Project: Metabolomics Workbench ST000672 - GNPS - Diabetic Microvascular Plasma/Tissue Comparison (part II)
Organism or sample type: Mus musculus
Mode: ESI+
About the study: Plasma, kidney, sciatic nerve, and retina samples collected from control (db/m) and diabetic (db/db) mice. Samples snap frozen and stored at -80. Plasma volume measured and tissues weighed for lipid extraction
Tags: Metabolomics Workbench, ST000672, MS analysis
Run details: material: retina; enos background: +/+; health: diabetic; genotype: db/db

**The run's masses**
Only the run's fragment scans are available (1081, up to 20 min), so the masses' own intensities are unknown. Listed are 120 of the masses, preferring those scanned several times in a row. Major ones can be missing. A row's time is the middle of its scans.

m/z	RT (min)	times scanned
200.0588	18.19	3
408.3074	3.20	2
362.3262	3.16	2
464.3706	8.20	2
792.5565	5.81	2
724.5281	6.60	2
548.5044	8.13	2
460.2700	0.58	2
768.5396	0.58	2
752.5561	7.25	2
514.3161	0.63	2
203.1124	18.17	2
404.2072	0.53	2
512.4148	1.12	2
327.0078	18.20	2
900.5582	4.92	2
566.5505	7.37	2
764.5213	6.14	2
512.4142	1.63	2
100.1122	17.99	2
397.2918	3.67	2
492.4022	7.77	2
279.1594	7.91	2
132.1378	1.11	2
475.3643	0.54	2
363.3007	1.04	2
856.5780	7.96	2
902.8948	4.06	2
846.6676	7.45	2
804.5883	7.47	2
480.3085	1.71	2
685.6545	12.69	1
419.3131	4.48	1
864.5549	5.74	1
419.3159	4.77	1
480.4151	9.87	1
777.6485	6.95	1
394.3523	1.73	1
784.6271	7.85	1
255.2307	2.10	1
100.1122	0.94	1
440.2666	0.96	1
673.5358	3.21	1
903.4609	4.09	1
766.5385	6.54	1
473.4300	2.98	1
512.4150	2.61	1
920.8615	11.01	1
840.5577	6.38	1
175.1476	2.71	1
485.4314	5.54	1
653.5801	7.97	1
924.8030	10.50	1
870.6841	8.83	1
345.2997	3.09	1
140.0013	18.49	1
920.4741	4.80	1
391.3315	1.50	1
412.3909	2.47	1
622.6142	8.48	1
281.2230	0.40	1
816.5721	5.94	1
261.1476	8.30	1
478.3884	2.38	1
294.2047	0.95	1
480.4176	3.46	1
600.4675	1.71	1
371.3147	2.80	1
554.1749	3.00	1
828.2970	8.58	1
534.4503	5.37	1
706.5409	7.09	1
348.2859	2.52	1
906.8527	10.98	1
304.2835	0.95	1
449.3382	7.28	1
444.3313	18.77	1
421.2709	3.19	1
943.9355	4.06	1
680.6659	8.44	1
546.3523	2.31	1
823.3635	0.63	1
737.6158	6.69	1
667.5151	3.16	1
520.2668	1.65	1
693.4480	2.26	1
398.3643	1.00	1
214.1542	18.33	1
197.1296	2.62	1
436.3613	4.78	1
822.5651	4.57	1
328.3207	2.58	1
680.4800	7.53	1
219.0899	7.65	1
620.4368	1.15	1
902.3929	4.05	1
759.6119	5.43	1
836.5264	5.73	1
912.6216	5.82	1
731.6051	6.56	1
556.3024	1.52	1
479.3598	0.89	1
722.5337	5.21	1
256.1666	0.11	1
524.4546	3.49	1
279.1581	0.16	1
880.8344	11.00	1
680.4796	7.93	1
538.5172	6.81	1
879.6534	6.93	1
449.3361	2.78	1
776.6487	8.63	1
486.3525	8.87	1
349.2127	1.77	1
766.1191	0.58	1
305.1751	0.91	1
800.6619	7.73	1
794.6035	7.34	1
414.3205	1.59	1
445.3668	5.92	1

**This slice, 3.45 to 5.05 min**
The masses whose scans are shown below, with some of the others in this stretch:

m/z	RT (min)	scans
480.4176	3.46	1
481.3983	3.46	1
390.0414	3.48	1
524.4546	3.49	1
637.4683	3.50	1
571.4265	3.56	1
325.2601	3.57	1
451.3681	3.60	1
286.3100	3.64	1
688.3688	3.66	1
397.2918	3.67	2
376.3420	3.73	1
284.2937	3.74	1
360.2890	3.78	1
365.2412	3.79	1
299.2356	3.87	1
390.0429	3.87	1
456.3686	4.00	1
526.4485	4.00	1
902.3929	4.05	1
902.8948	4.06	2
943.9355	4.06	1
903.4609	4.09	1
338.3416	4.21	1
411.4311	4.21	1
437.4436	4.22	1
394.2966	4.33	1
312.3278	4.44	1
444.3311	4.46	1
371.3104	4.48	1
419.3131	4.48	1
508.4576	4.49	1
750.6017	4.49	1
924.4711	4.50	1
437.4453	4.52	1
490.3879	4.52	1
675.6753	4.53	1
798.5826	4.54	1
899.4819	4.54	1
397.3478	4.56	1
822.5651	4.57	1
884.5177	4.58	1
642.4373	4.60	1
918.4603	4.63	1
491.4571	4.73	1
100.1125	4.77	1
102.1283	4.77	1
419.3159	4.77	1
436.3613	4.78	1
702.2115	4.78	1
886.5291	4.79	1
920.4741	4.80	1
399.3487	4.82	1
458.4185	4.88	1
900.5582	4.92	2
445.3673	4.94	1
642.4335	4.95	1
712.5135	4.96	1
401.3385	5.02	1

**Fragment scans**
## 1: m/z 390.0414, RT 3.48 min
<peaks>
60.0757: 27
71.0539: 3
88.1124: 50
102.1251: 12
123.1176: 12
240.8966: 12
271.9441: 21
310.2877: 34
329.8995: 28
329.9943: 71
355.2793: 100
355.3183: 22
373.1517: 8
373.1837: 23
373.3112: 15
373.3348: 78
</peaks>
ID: Small ions: 123.1176 C9H15+, 88.1124 C5H14N+. Formula: undetermined. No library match.

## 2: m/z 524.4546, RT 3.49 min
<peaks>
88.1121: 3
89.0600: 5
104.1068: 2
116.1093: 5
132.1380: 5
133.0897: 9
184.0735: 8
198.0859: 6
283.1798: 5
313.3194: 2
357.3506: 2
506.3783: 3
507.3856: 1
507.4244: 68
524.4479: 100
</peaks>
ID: Small ions: 132.1380 C7H18NO+, 89.0600 C4H9O2+. Formula: undetermined. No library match.

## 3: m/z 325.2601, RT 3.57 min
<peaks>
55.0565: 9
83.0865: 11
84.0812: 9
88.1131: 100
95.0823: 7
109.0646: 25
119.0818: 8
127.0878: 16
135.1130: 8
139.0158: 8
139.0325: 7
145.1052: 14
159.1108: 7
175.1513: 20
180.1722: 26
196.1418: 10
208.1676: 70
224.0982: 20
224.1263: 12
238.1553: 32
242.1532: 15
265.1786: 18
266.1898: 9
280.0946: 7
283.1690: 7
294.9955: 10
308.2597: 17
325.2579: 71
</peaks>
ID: Small ions: 135.1130 C5H15N2O2+, 84.0812 C5H10N+. Formula: undetermined. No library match.

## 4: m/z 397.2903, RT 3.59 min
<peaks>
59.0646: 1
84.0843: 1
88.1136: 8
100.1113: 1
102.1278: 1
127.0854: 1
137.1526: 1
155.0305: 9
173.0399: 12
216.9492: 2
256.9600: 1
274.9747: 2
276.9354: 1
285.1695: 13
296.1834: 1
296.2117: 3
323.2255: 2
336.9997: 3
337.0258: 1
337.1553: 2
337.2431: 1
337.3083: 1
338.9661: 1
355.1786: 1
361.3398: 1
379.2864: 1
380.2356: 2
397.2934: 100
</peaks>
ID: Small ions: 102.1278 C6H16N+, 100.1113 C6H14N+. Formula: undetermined. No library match.

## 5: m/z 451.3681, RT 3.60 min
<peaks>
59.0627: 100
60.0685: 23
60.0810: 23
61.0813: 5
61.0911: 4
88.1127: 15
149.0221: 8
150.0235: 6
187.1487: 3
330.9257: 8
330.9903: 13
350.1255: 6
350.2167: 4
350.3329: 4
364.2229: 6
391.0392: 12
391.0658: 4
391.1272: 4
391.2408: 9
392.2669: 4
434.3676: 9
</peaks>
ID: Small ions: 88.1127 C5H14N+, 60.0810 C3H10N+. Formula: undetermined. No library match.

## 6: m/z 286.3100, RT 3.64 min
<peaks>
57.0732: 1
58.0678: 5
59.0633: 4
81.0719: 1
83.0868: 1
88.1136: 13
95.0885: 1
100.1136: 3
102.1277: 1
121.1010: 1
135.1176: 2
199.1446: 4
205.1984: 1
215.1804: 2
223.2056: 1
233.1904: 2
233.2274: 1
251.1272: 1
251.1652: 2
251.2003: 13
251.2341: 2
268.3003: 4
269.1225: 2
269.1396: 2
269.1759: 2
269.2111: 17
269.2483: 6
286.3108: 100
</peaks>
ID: Neutral losses: H2O to 268.3003. Small ions: 102.1277 C6H16N+. Formula: undetermined. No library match.

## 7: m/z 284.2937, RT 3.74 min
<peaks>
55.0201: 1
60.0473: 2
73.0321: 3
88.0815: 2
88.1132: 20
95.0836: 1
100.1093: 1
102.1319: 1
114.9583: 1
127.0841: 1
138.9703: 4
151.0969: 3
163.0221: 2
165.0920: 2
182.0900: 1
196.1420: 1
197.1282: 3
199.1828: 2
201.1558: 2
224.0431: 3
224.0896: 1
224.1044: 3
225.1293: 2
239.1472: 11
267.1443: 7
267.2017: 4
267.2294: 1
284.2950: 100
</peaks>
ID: Best ion formula, uncertain: C18H38NO+.

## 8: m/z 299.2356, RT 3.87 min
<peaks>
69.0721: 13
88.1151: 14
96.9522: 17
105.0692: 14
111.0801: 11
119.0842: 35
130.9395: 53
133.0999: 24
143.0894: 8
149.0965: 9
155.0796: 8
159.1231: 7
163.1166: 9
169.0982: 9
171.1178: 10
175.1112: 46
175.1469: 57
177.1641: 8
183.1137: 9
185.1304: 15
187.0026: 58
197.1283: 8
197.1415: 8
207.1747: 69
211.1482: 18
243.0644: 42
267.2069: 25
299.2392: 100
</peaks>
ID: Small ions: 149.0965 C10H13O+, 105.0692 C8H9+. Formula: undetermined. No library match.

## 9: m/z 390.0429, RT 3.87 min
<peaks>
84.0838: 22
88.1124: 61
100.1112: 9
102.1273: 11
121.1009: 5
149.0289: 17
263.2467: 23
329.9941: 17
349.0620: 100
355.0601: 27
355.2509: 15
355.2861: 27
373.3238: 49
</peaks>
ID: Small ions: 121.1009 C9H13+, 102.1273 C6H16N+, 100.1112 C6H14N+, 88.1124 C5H14N+. Formula: undetermined. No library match.

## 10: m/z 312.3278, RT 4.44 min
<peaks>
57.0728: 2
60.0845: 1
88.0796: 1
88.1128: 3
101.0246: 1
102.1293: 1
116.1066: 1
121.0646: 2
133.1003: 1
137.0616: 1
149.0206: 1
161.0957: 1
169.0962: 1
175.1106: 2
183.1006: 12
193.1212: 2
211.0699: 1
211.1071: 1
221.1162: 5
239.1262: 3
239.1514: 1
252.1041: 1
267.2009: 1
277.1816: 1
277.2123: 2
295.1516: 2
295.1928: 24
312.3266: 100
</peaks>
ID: Best ion formula, uncertain: C20H42NO+. This spectrum alone may not be enough to confirm it.

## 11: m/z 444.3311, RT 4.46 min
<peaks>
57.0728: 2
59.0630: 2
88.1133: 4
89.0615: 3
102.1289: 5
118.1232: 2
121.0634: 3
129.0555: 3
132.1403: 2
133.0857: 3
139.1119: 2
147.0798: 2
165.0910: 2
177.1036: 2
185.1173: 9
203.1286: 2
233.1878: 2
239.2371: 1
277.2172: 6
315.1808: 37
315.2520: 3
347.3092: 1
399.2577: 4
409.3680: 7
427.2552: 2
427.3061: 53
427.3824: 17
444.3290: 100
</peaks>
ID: Neutral losses: NH3 to 427.3061. Small ions: 129.0555 C6H9O3+. Formula: undetermined. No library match.

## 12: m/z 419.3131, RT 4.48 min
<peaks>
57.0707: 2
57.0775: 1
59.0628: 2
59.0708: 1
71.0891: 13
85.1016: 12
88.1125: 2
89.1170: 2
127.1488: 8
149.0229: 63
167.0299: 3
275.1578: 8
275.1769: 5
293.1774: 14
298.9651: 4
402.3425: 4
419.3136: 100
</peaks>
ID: Best ion formula, uncertain: C26H43O4+. A better scan would help confirm this. Estimated probability 0.82.

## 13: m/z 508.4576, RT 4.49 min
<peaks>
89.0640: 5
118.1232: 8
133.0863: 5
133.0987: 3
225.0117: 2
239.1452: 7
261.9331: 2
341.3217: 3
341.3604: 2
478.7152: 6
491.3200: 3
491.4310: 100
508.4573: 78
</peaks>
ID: Neutral losses: NH3 to 491.4310. Small ions: 118.1232 C6H16NO+. Formula: undetermined. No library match.

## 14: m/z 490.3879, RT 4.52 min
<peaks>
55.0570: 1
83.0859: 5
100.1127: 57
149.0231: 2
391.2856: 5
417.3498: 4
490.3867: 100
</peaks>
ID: Fragment formulas: 391.2856 C24H39O4+, 100.1127 C6H14N+. Likely formula C30H51NO4 ([M+H]+, ion C30H52NO4+). Estimated probability 0.87.

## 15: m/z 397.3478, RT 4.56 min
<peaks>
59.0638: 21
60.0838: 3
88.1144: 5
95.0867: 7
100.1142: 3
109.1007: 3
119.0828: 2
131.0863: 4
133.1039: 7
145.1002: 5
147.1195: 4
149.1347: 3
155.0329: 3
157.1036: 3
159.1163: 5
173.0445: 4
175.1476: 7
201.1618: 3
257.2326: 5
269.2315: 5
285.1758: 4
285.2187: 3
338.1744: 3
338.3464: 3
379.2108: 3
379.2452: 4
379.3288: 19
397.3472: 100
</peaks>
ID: Small ions: 159.1163 C12H15+, 131.0863 C10H11+, 109.1007 C8H13+. Formula: undetermined. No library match.

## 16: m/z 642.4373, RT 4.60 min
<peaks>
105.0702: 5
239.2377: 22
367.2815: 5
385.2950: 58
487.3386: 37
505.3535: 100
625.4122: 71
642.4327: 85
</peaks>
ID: Neutral losses: NH3 to 625.4122. Small ions: 105.0702 C8H9+. Formula: undetermined. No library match.

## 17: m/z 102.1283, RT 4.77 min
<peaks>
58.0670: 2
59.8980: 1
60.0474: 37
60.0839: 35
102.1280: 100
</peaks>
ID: Best ion formula, uncertain: C6H16N+. May be an in-source fragment.

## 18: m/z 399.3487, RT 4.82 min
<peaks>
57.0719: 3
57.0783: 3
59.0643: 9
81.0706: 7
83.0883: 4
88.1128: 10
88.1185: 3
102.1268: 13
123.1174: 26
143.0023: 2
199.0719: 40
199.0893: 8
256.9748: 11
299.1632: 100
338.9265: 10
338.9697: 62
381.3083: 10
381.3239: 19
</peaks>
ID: Small ions: 123.1174 C9H15+, 102.1268 C6H16N+, 88.1128 C5H14N+, 81.0706 C6H9+. Formula: undetermined. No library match.

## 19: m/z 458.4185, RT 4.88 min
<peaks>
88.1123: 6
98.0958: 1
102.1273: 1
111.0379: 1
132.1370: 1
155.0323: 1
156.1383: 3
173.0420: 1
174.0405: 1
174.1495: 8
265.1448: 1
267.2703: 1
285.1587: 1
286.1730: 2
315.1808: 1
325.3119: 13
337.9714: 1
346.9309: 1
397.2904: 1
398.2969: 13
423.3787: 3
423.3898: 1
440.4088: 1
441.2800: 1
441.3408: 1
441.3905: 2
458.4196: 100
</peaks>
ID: Neutral losses: NH3 to 441.3905. Best ion formula, uncertain: C27H56NO4+. A better scan would help confirm this. Estimated probability 0.67.

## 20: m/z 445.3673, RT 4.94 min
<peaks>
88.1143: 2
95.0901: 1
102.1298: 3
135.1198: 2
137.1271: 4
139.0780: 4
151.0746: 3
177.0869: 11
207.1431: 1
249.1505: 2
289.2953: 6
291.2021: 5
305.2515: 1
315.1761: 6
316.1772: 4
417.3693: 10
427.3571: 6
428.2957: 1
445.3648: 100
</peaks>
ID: Neutral losses: H2O to 427.3571. The ion is C29H49O3+. A better scan would help confirm this.

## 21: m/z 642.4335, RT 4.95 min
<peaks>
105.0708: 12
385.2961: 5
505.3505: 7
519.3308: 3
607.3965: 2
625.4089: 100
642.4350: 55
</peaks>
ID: Neutral losses: NH3 to 625.4089. Fragment formulas: 625.4089 C38H57O7+, 105.0708 C8H9+. Best ion formula, uncertain: C38H60NO7+. Estimated probability 0.51.
Ranked candidates for C38H56O7 [M+NH4]+:
CCCCCCCCCCCCCCCC(=O)OCC(O)C1OC(c2ccc(C)cc2)OC2COC(c3ccc(C)cc3)OC21 (in silico) (10%)
none of these (90%)

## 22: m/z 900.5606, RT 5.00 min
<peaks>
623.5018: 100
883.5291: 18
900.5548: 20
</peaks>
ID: Likely formula C47H79O13P ([M+NH4]+, ion C47H83NO13P+). Estimated probability 0.90.

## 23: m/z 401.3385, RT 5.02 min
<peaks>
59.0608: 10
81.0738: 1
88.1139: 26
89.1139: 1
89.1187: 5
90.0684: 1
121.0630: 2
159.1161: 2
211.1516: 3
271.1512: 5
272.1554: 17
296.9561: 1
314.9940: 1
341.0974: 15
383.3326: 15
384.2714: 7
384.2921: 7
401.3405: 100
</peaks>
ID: Small ions: 159.1161 C12H15+, 59.0608 C2H7N2+. Formula: undetermined. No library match.

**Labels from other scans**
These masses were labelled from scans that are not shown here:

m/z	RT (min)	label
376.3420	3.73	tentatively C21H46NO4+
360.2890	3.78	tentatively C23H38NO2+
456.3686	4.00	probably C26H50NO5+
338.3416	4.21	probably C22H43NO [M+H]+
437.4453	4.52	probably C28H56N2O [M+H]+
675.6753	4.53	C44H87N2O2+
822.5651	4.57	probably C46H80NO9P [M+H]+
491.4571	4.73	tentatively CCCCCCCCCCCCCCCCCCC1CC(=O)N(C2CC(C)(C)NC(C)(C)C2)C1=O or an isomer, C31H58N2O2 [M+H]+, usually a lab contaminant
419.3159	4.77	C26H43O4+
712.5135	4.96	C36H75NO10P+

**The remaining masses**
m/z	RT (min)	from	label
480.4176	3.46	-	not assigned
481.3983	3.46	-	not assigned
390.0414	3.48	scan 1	not assigned
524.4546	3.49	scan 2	not assigned
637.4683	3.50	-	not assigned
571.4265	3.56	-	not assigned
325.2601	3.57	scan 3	not assigned
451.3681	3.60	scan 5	not assigned
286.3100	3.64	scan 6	not assigned
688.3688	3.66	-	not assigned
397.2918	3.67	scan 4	not assigned
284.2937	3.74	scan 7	tentatively C18H38NO+
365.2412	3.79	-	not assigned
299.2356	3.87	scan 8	not assigned
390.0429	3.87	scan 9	not assigned
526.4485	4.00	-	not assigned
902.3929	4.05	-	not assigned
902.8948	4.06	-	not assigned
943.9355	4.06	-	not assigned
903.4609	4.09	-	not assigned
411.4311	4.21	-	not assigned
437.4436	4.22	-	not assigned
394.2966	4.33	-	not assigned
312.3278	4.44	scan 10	tentatively C20H42NO+
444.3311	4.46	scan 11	not assigned
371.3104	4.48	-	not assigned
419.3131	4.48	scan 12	tentatively C26H43O4+
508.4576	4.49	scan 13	not assigned
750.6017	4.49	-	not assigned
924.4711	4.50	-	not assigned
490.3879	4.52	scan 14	probably C30H51NO4 [M+H]+
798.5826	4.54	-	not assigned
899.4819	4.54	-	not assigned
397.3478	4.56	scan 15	not assigned
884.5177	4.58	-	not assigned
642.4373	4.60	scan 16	not assigned
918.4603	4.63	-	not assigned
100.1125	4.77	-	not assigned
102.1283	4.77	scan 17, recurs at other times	tentatively C6H16N+ (perhaps background, or a peak's tail)
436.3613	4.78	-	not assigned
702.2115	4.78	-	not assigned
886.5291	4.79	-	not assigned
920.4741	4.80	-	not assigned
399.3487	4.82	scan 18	not assigned
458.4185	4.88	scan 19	tentatively C27H56NO4+
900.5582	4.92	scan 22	probably C47H79O13P [M+NH4]+
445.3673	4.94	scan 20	probably C29H49O3+
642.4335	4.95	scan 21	tentatively C38H60NO7+
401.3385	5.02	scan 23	not assigned